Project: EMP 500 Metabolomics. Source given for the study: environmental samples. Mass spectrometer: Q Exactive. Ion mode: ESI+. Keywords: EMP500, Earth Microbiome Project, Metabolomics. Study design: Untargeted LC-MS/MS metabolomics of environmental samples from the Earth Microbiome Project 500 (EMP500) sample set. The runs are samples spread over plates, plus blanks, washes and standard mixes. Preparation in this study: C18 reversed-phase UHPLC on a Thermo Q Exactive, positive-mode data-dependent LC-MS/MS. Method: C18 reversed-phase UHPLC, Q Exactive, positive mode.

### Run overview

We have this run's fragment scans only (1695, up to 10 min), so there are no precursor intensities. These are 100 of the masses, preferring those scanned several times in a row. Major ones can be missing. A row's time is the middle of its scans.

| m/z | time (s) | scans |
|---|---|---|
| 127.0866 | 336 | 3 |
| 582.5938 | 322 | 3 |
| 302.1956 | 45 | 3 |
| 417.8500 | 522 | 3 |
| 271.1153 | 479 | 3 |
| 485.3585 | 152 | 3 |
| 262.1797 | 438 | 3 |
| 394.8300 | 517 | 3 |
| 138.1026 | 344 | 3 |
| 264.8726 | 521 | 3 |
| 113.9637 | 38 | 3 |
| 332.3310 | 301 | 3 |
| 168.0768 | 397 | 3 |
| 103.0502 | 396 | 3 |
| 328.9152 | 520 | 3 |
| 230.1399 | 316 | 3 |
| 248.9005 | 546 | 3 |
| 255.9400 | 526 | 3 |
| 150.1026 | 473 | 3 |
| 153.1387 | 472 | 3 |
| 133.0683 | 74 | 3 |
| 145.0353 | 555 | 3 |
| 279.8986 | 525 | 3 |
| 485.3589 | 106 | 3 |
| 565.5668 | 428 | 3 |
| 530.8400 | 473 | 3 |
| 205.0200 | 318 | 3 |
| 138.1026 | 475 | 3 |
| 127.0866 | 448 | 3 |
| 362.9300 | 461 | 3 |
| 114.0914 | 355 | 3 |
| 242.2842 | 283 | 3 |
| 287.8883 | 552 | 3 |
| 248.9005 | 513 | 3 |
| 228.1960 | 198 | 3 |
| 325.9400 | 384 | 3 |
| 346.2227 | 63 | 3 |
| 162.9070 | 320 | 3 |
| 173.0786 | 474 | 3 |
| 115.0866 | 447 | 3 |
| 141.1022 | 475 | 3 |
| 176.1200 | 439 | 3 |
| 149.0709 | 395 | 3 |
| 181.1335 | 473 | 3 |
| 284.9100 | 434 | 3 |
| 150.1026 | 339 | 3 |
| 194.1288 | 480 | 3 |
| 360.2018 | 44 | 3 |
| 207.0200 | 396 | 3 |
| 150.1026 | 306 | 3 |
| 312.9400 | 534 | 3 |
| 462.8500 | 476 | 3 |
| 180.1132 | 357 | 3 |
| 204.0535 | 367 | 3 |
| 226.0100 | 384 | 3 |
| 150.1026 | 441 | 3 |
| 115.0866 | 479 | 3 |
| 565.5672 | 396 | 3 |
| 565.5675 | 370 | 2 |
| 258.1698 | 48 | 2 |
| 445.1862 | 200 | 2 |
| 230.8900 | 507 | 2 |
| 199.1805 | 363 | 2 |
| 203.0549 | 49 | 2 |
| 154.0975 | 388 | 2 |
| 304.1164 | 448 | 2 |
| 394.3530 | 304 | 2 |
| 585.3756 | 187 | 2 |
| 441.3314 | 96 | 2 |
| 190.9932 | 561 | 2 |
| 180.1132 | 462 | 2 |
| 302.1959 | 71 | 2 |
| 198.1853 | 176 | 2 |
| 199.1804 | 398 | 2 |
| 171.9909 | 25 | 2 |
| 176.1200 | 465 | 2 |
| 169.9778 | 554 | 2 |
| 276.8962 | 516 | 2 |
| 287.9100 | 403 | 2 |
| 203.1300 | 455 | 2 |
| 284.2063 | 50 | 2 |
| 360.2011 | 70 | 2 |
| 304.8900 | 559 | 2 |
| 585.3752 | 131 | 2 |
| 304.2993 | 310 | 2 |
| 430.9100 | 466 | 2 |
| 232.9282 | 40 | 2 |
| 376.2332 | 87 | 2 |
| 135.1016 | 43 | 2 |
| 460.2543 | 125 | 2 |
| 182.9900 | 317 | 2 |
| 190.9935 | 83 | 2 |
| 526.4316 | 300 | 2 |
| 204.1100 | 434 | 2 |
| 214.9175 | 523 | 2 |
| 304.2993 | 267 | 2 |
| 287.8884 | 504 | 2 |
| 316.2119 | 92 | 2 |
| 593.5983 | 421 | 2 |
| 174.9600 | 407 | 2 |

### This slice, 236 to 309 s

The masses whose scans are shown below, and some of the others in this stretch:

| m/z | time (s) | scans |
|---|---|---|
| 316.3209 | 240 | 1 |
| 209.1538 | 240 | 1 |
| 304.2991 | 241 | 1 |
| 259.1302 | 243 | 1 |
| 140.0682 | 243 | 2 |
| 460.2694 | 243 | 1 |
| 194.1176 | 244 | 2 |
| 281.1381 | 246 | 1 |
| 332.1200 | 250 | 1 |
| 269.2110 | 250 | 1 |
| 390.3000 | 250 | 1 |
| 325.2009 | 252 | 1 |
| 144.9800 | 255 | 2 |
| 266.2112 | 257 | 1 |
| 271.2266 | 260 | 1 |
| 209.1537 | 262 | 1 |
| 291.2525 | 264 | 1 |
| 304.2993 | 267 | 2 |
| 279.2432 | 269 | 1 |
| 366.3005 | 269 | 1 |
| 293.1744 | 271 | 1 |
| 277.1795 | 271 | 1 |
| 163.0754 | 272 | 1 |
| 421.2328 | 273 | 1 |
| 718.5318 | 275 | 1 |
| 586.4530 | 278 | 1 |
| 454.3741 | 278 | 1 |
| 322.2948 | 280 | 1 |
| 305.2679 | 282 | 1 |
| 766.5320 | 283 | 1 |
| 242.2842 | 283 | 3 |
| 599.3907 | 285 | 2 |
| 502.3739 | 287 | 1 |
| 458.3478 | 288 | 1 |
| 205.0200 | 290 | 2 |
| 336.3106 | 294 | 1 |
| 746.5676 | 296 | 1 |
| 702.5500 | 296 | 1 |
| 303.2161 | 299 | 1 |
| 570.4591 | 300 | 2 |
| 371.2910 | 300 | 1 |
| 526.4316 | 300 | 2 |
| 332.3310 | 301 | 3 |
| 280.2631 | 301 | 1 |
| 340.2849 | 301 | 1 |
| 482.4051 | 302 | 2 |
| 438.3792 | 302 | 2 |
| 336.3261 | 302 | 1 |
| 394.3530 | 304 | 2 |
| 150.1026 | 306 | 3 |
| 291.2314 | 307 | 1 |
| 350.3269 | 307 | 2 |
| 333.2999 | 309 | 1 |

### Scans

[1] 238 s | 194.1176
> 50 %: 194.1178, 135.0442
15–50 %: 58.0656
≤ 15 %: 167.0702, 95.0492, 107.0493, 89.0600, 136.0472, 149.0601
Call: Likely formula C11H16NO2 ([M]+, ion C11H16NO2+).
Annotated peaks:
m/z 194.1178 precursor
m/z 135.0442 C8H7O2+ loss of C3H9N
m/z 107.0493 C7H7O+ loss of C4H9NO
m/z 95.0492 C6H7O+ loss of C5H9NO
m/z 58.0656 C3H8N+
Candidates for C11H16NO2 [M]+, with the chance of each:
(4-carboxyphenyl)methyl-trimethylazanium, C[N+](C)(C)Cc1ccc(C(=O)O)cc1 0.57
(3-carboxyphenyl)methyl-trimethylazanium, C[N+](C)(C)Cc1cccc(C(=O)O)c1 0.06
other 0.37

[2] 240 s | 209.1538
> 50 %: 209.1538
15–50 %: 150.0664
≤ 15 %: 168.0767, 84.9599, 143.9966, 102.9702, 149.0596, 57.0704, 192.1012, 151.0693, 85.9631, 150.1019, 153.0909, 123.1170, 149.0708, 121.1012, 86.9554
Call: The ion is C13H21O2+. A better scan would help confirm this.

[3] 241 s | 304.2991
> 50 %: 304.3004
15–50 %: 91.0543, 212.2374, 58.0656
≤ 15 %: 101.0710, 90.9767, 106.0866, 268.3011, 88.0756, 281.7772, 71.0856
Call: Likely Benzododecinium, CCCCCCCCCCCC[N+](C)(C)Cc1ccccc1 or a close isomer (C21H38N, [M]+). Class: Benzene and substituted derivatives.
Annotated peaks:
m/z 304.3004 precursor
m/z 212.2374 C14H30N+ loss of C7H8
m/z 91.0543 C7H7+
m/z 58.0656 C3H8N+

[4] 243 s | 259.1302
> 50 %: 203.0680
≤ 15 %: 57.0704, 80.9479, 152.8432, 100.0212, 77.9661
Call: Best ion formula, uncertain: C14H20NaO3+.
Annotated peaks:
m/z 203.0680 C10H12NaO3+ loss of C4H8
m/z 57.0704 C4H9+

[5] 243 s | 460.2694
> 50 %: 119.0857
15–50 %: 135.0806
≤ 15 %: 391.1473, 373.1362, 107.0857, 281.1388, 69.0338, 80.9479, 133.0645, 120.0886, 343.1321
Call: Likely formula C26H34O6 ([M+NH4]+, ion C26H38NO6+). A better scan would help confirm this.
Annotated peaks:
m/z 135.0806 C9H11O+
m/z 119.0857 C9H11+
m/z 107.0857 C8H11+

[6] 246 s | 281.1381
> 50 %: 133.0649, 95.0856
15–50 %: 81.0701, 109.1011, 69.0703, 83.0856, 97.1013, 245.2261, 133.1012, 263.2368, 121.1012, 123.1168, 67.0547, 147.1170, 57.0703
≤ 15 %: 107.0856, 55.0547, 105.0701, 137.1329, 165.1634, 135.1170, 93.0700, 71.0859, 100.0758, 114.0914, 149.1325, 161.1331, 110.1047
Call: Likely formula C15H20O5 ([M+H]+, ion C15H21O5+).
Annotated peaks:
m/z 165.1634 C12H21+
m/z 161.1331 C12H17+
m/z 149.1325 C11H17+
m/z 147.1170 C11H15+
m/z 137.1329 C10H17+
m/z 135.1170 C10H15+
m/z 133.1012 C10H13+
m/z 133.0649 C9H9O+
m/z 123.1168 C9H15+
m/z 121.1012 C9H13+
m/z 109.1011 C8H13+
m/z 107.0856 C8H11+
m/z 105.0701 C8H9+
m/z 97.1013 C7H13+
m/z 95.0856 C7H11+
m/z 93.0700 C7H9+
m/z 83.0856 C6H11+
m/z 81.0701 C6H9+
m/z 71.0859 C5H11+
m/z 69.0703 C5H9+
m/z 67.0547 C5H7+
m/z 57.0703 C4H9+
m/z 55.0547 C4H7+

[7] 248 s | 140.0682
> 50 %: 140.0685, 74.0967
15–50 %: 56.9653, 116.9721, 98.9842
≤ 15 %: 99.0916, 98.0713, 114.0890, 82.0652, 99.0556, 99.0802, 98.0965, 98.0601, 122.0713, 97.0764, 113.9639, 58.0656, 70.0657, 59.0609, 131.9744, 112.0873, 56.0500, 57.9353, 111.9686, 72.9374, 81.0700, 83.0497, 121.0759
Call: Low-mass fragments fit 99.0556 C4H7N2O+, 98.0713 C4H8N3+.

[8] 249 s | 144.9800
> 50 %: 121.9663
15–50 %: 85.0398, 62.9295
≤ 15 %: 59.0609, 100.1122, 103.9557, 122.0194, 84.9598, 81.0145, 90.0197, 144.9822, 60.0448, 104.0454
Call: Unassigned.

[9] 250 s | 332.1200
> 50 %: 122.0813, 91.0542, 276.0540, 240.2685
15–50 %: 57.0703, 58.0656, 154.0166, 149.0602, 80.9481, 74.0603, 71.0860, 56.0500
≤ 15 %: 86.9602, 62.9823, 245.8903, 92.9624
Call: Low-mass fragments fit 122.0813 C4H12NO3+, 91.0542 C7H7+, 74.0603 C3H8NO+, 71.0860 C5H11+, 58.0656 C3H8N+, 57.0703 C4H9+, 56.0500 C3H6N+.

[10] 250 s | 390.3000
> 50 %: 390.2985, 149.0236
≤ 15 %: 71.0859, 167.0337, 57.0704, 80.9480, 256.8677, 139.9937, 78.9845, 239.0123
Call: Best ion formula, uncertain: C24H40NO3+. Class: Benzene and substituted derivatives.
Annotated peaks:
m/z 390.2985 precursor
m/z 149.0236 C8H5O3+
m/z 71.0859 C5H11+
m/z 57.0704 C4H9+

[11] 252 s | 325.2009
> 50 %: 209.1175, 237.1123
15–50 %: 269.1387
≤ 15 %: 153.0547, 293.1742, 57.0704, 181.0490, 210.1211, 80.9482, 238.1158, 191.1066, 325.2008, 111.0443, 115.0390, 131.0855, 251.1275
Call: Likely formula C18H28O5 ([M+H]+, ion C18H29O5+).
Annotated peaks:
m/z 325.2008 precursor
m/z 293.1742 C17H25O4+ loss of CH4O
m/z 269.1387 C14H21O5+ loss of C4H8
m/z 237.1123 C13H17O4+ loss of C5H12O
m/z 209.1175 C12H17O3+
m/z 191.1066 C12H15O2+
m/z 181.0490 C9H9O4+
m/z 153.0547 C8H9O3+
m/z 115.0390 C5H7O3+
m/z 111.0443 C6H7O2+
m/z 57.0704 C4H9+

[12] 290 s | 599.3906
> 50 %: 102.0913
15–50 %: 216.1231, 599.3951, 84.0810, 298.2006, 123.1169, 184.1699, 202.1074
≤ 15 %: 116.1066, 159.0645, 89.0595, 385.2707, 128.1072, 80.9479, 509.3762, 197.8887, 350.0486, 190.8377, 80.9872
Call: Low-mass fragments fit 128.1072 C7H14NO+, 123.1169 C9H15+, 89.0595 C4H9O2+, 84.0810 C5H10N+. Ranked ion formulas (unconfirmed): C31H55N2O9+, score 0.31.

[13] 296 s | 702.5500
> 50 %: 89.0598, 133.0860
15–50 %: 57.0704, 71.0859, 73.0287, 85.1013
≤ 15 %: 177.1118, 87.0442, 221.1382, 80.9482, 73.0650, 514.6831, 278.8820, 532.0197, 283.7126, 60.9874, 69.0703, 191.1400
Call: Ranked ion formulas (unconfirmed): C39H76NO9+, score 0.54. The first would be C39H75NO9 as [M+H]+. If C39H76NO9+: assigned ions: 87.0442 C4H7O2+, 85.1013 C6H13+, 73.0287 C3H5O2+, 71.0859 C5H11+, 57.0704 C4H9+.

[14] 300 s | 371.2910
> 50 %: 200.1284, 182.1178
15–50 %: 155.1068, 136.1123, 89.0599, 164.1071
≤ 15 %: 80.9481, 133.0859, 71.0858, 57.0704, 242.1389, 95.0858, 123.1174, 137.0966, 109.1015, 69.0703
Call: Likely formula C20H35NO4 ([M+NH4]+, ion C20H39N2O4+). Class: Fatty Acyls.
Annotated peaks:
m/z 242.1389 C12H20NO4+
m/z 200.1284 C10H18NO3+
m/z 182.1178 C10H16NO2+
m/z 164.1071 C10H14NO+
m/z 155.1068 C9H15O2+
m/z 137.0966 C9H13O+
m/z 136.1123 C9H14N+
m/z 123.1174 C9H15+
m/z 109.1015 C8H13+
m/z 95.0858 C7H11+
m/z 71.0858 C5H11+
m/z 69.0703 C5H9+
m/z 57.0704 C4H9+

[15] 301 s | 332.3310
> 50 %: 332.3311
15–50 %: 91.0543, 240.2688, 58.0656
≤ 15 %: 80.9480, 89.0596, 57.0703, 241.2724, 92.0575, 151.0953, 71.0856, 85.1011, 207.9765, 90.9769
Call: Benzyl-dimethyl-tetradecylammonium, CCCCCCCCCCCCCC[N+](C)(C)Cc1ccccc1 or a close isomer (C23H42N, [M]+). Class: Benzene and substituted derivatives.
Annotated peaks:
m/z 332.3311 precursor
m/z 240.2688 C16H34N+ loss of C7H8
m/z 91.0543 C7H7+
m/z 58.0656 C3H8N+
m/z 57.0703 C4H9+

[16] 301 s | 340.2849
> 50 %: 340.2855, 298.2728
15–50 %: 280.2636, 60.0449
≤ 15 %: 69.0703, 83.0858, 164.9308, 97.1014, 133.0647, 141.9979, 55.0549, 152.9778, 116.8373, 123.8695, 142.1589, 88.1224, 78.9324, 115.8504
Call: The ion is C20H38NO3+.
Annotated peaks:
m/z 340.2855 precursor
m/z 298.2728 C18H36NO2+ loss of C2H2O
m/z 280.2636 C18H34NO+ loss of C2H4O2
m/z 142.1589 C9H20N+
m/z 133.0647 C9H9O+
m/z 97.1014 C7H13+
m/z 83.0858 C6H11+
m/z 69.0703 C5H9+
m/z 60.0449 C2H6NO+
m/z 55.0549 C4H7+

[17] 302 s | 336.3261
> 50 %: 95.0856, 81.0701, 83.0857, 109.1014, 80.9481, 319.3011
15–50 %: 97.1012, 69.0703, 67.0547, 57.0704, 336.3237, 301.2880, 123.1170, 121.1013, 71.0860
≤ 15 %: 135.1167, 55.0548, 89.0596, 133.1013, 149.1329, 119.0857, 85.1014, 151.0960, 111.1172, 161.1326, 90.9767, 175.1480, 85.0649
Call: The ion is C22H42NO+.
Annotated peaks:
m/z 336.3237 precursor
m/z 319.3011 C22H39O+ loss of NH3
m/z 301.2880 C22H37+ loss of H2O + NH3
m/z 175.1480 C13H19+
m/z 161.1326 C12H17+
m/z 149.1329 C11H17+
m/z 135.1167 C10H15+
m/z 133.1013 C10H13+
m/z 123.1170 C9H15+
m/z 121.1013 C9H13+
m/z 119.0857 C9H11+
m/z 111.1172 C8H15+
m/z 109.1014 C8H13+
m/z 97.1012 C7H13+
m/z 95.0856 C7H11+
m/z 85.1014 C6H13+
m/z 85.0649 C5H9O+
m/z 83.0857 C6H11+
m/z 81.0701 C6H9+
m/z 71.0860 C5H11+
m/z 69.0703 C5H9+
m/z 67.0547 C5H7+
m/z 57.0704 C4H9+
m/z 55.0548 C4H7+

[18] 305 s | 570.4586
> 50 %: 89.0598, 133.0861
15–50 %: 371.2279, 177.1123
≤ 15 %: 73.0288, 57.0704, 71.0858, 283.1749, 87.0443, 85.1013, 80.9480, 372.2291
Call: Likely formula C29H60O9 ([M+NH4]+, ion C29H64NO9+).
Annotated peaks:
m/z 371.2279 C16H35O9+
m/z 283.1749 C12H27O7+
m/z 177.1123 C8H17O4+
m/z 133.0861 C6H13O3+
m/z 89.0598 C4H9O2+
m/z 87.0443 C4H7O2+
m/z 85.1013 C6H13+
m/z 73.0288 C3H5O2+
m/z 71.0858 C5H11+
m/z 57.0704 C4H9+
Candidates for C29H60O9 [M+NH4]+, with the chance of each:
CCCCCCCCCCCC(C)OCCOCCOCCOCCOCCOCCOCCOCCO 0.26
CCCCCCCCCCCCCOCCOCCOCCOCCOCCOCCOCCOCCO 0.14
CCCCCCCCCCC(CC)OCCOCCOCCOCCOCCOCCOCCOCCO (in silico) 0.04
CCCCCCC(CCCCCC)OCCOCCOCCOCCOCCOCCOCCOCCO (in silico) 0.03
other 0.53

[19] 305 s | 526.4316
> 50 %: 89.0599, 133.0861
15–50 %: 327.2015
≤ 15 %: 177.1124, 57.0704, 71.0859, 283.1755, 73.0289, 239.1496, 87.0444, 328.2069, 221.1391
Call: Likely formula C27H56O8 ([M+NH4]+, ion C27H60NO8+). Class: Organooxygen compounds.
Annotated peaks:
m/z 327.2015 C14H31O8+
m/z 71.0859 C5H11+
m/z 57.0704 C4H9+
Candidates for C27H56O8 [M+NH4]+, with the chance of each:
CCCCCCCCCCCCCOCCOCCOCCOCCOCCOCCOCCO 0.19
CCCCCCCCCCCC(C)OCCOCCOCCOCCOCCOCCOCCO (in silico) 0.10
other 0.71

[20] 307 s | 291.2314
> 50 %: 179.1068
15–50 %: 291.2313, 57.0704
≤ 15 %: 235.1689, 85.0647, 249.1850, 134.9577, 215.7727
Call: Likely formula C19H30O2 ([M+H]+, ion C19H31O2+).
Annotated peaks:
m/z 291.2313 precursor
m/z 249.1850 C16H25O2+ loss of C3H6
m/z 235.1689 C15H23O2+ loss of C4H8
m/z 179.1068 C11H15O2+
m/z 85.0647 C5H9O+
m/z 57.0704 C4H9+
Candidates for C19H30O2 [M+H]+, with the chance of each:
1-(3,5-ditert-butyl-4-hydroxyphenyl)pentan-1-one, CCCCC(=O)c1cc(C(C)(C)C)c(O)c(C(C)(C)C)c1 0.10
other 0.90

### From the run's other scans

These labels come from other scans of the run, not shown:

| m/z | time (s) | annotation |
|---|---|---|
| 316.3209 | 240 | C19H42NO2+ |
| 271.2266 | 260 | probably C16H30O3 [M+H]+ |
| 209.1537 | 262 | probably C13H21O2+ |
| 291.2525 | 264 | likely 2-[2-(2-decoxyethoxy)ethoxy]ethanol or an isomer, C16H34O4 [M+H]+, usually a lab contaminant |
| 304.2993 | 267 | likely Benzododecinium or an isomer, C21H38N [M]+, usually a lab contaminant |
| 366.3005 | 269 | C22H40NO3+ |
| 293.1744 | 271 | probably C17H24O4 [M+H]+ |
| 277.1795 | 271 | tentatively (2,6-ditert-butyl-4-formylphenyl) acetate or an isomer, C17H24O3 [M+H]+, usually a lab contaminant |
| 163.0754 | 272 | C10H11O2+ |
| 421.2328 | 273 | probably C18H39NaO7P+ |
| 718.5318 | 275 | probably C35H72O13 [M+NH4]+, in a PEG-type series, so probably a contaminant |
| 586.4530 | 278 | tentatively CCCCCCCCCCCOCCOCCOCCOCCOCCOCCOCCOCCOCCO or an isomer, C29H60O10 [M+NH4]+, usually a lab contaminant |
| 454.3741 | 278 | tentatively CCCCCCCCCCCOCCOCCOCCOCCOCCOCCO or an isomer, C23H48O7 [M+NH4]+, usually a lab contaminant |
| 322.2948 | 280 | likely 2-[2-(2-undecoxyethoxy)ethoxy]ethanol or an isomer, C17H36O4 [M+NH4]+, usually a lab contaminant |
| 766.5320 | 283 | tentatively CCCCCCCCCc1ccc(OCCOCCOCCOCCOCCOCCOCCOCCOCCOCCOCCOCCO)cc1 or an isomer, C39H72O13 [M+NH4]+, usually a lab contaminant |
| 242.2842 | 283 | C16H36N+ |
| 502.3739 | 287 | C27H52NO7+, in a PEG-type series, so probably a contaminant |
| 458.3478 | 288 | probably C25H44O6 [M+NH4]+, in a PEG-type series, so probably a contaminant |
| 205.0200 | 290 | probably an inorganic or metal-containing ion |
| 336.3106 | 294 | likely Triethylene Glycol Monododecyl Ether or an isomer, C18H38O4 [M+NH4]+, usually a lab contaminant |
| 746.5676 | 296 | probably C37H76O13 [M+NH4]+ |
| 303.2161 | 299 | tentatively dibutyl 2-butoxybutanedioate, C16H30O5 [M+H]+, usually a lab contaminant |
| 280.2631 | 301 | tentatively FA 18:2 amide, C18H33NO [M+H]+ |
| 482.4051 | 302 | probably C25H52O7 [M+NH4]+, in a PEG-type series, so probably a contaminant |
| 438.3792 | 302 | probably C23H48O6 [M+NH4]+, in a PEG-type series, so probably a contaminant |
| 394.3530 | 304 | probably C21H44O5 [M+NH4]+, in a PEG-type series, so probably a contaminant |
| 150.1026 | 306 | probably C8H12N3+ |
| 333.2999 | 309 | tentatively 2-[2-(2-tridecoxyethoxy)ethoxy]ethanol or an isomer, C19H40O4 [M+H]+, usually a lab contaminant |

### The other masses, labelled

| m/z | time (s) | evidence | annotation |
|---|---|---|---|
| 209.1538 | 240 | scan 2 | probably C13H21O2+ |
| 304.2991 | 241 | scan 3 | likely Benzododecinium or an isomer, C21H38N [M]+, usually a lab contaminant |
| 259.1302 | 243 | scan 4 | tentatively C14H20NaO3+ |
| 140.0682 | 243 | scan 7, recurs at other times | not assigned (perhaps background, or a peak's tail) |
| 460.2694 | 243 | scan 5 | probably C26H34O6 [M+NH4]+ |
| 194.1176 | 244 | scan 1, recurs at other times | probably C11H16NO2 [M]+ (perhaps background, or a peak's tail) |
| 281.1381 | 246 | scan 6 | probably C15H20O5 [M+H]+ |
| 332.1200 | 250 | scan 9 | not assigned |
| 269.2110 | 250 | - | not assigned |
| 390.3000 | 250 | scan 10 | tentatively C24H40NO3+ |
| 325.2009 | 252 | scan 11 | probably C18H28O5 [M+H]+ |
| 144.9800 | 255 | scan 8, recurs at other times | not assigned (perhaps background, or a peak's tail) |
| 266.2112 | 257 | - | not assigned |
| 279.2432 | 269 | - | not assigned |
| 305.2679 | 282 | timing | probably [M+H]+ of the molecule that gives 322.2948 (likely 2-[2-(2-undecoxyethoxy)ethoxy]ethanol or an isomer), usually a lab contaminant |
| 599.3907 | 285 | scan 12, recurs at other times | not assigned (perhaps background, or a peak's tail) |
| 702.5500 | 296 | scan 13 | not assigned |
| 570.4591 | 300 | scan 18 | probably C29H60O9 [M+NH4]+, in a PEG-type series, so probably a contaminant |
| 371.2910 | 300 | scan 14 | probably C20H35NO4 [M+NH4]+ |
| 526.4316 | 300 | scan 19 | probably C27H56O8 [M+NH4]+, in a PEG-type series, so probably a contaminant |
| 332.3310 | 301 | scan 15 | Benzyl-dimethyl-tetradecylammonium or an isomer, C23H42N [M]+, usually a lab contaminant |
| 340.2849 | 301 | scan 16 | C20H38NO3+ |
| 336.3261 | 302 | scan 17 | C22H42NO+ |
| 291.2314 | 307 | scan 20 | probably C19H30O2 [M+H]+ |
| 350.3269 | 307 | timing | probably [M+NH4]+ of the molecule that gives 333.2999 (tentatively 2-[2-(2-tridecoxyethoxy)ethoxy]ethanol or an isomer), usually a lab contaminant |

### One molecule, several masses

- At 280 s, 2 masses probably come from one molecule, likely 2-[2-(2-undecoxyethoxy)ethoxy]ethanol or an isomer (C17H36O4), usually a lab contaminant: 322.2948 [M+NH4]+ and 305.2679 [M+H]+.
- At 309 s, 2 masses probably come from one molecule, tentatively 2-[2-(2-tridecoxyethoxy)ethoxy]ethanol or an isomer (C19H40O4), usually a lab contaminant: 333.2999 [M+H]+ and 350.3269 [M+NH4]+.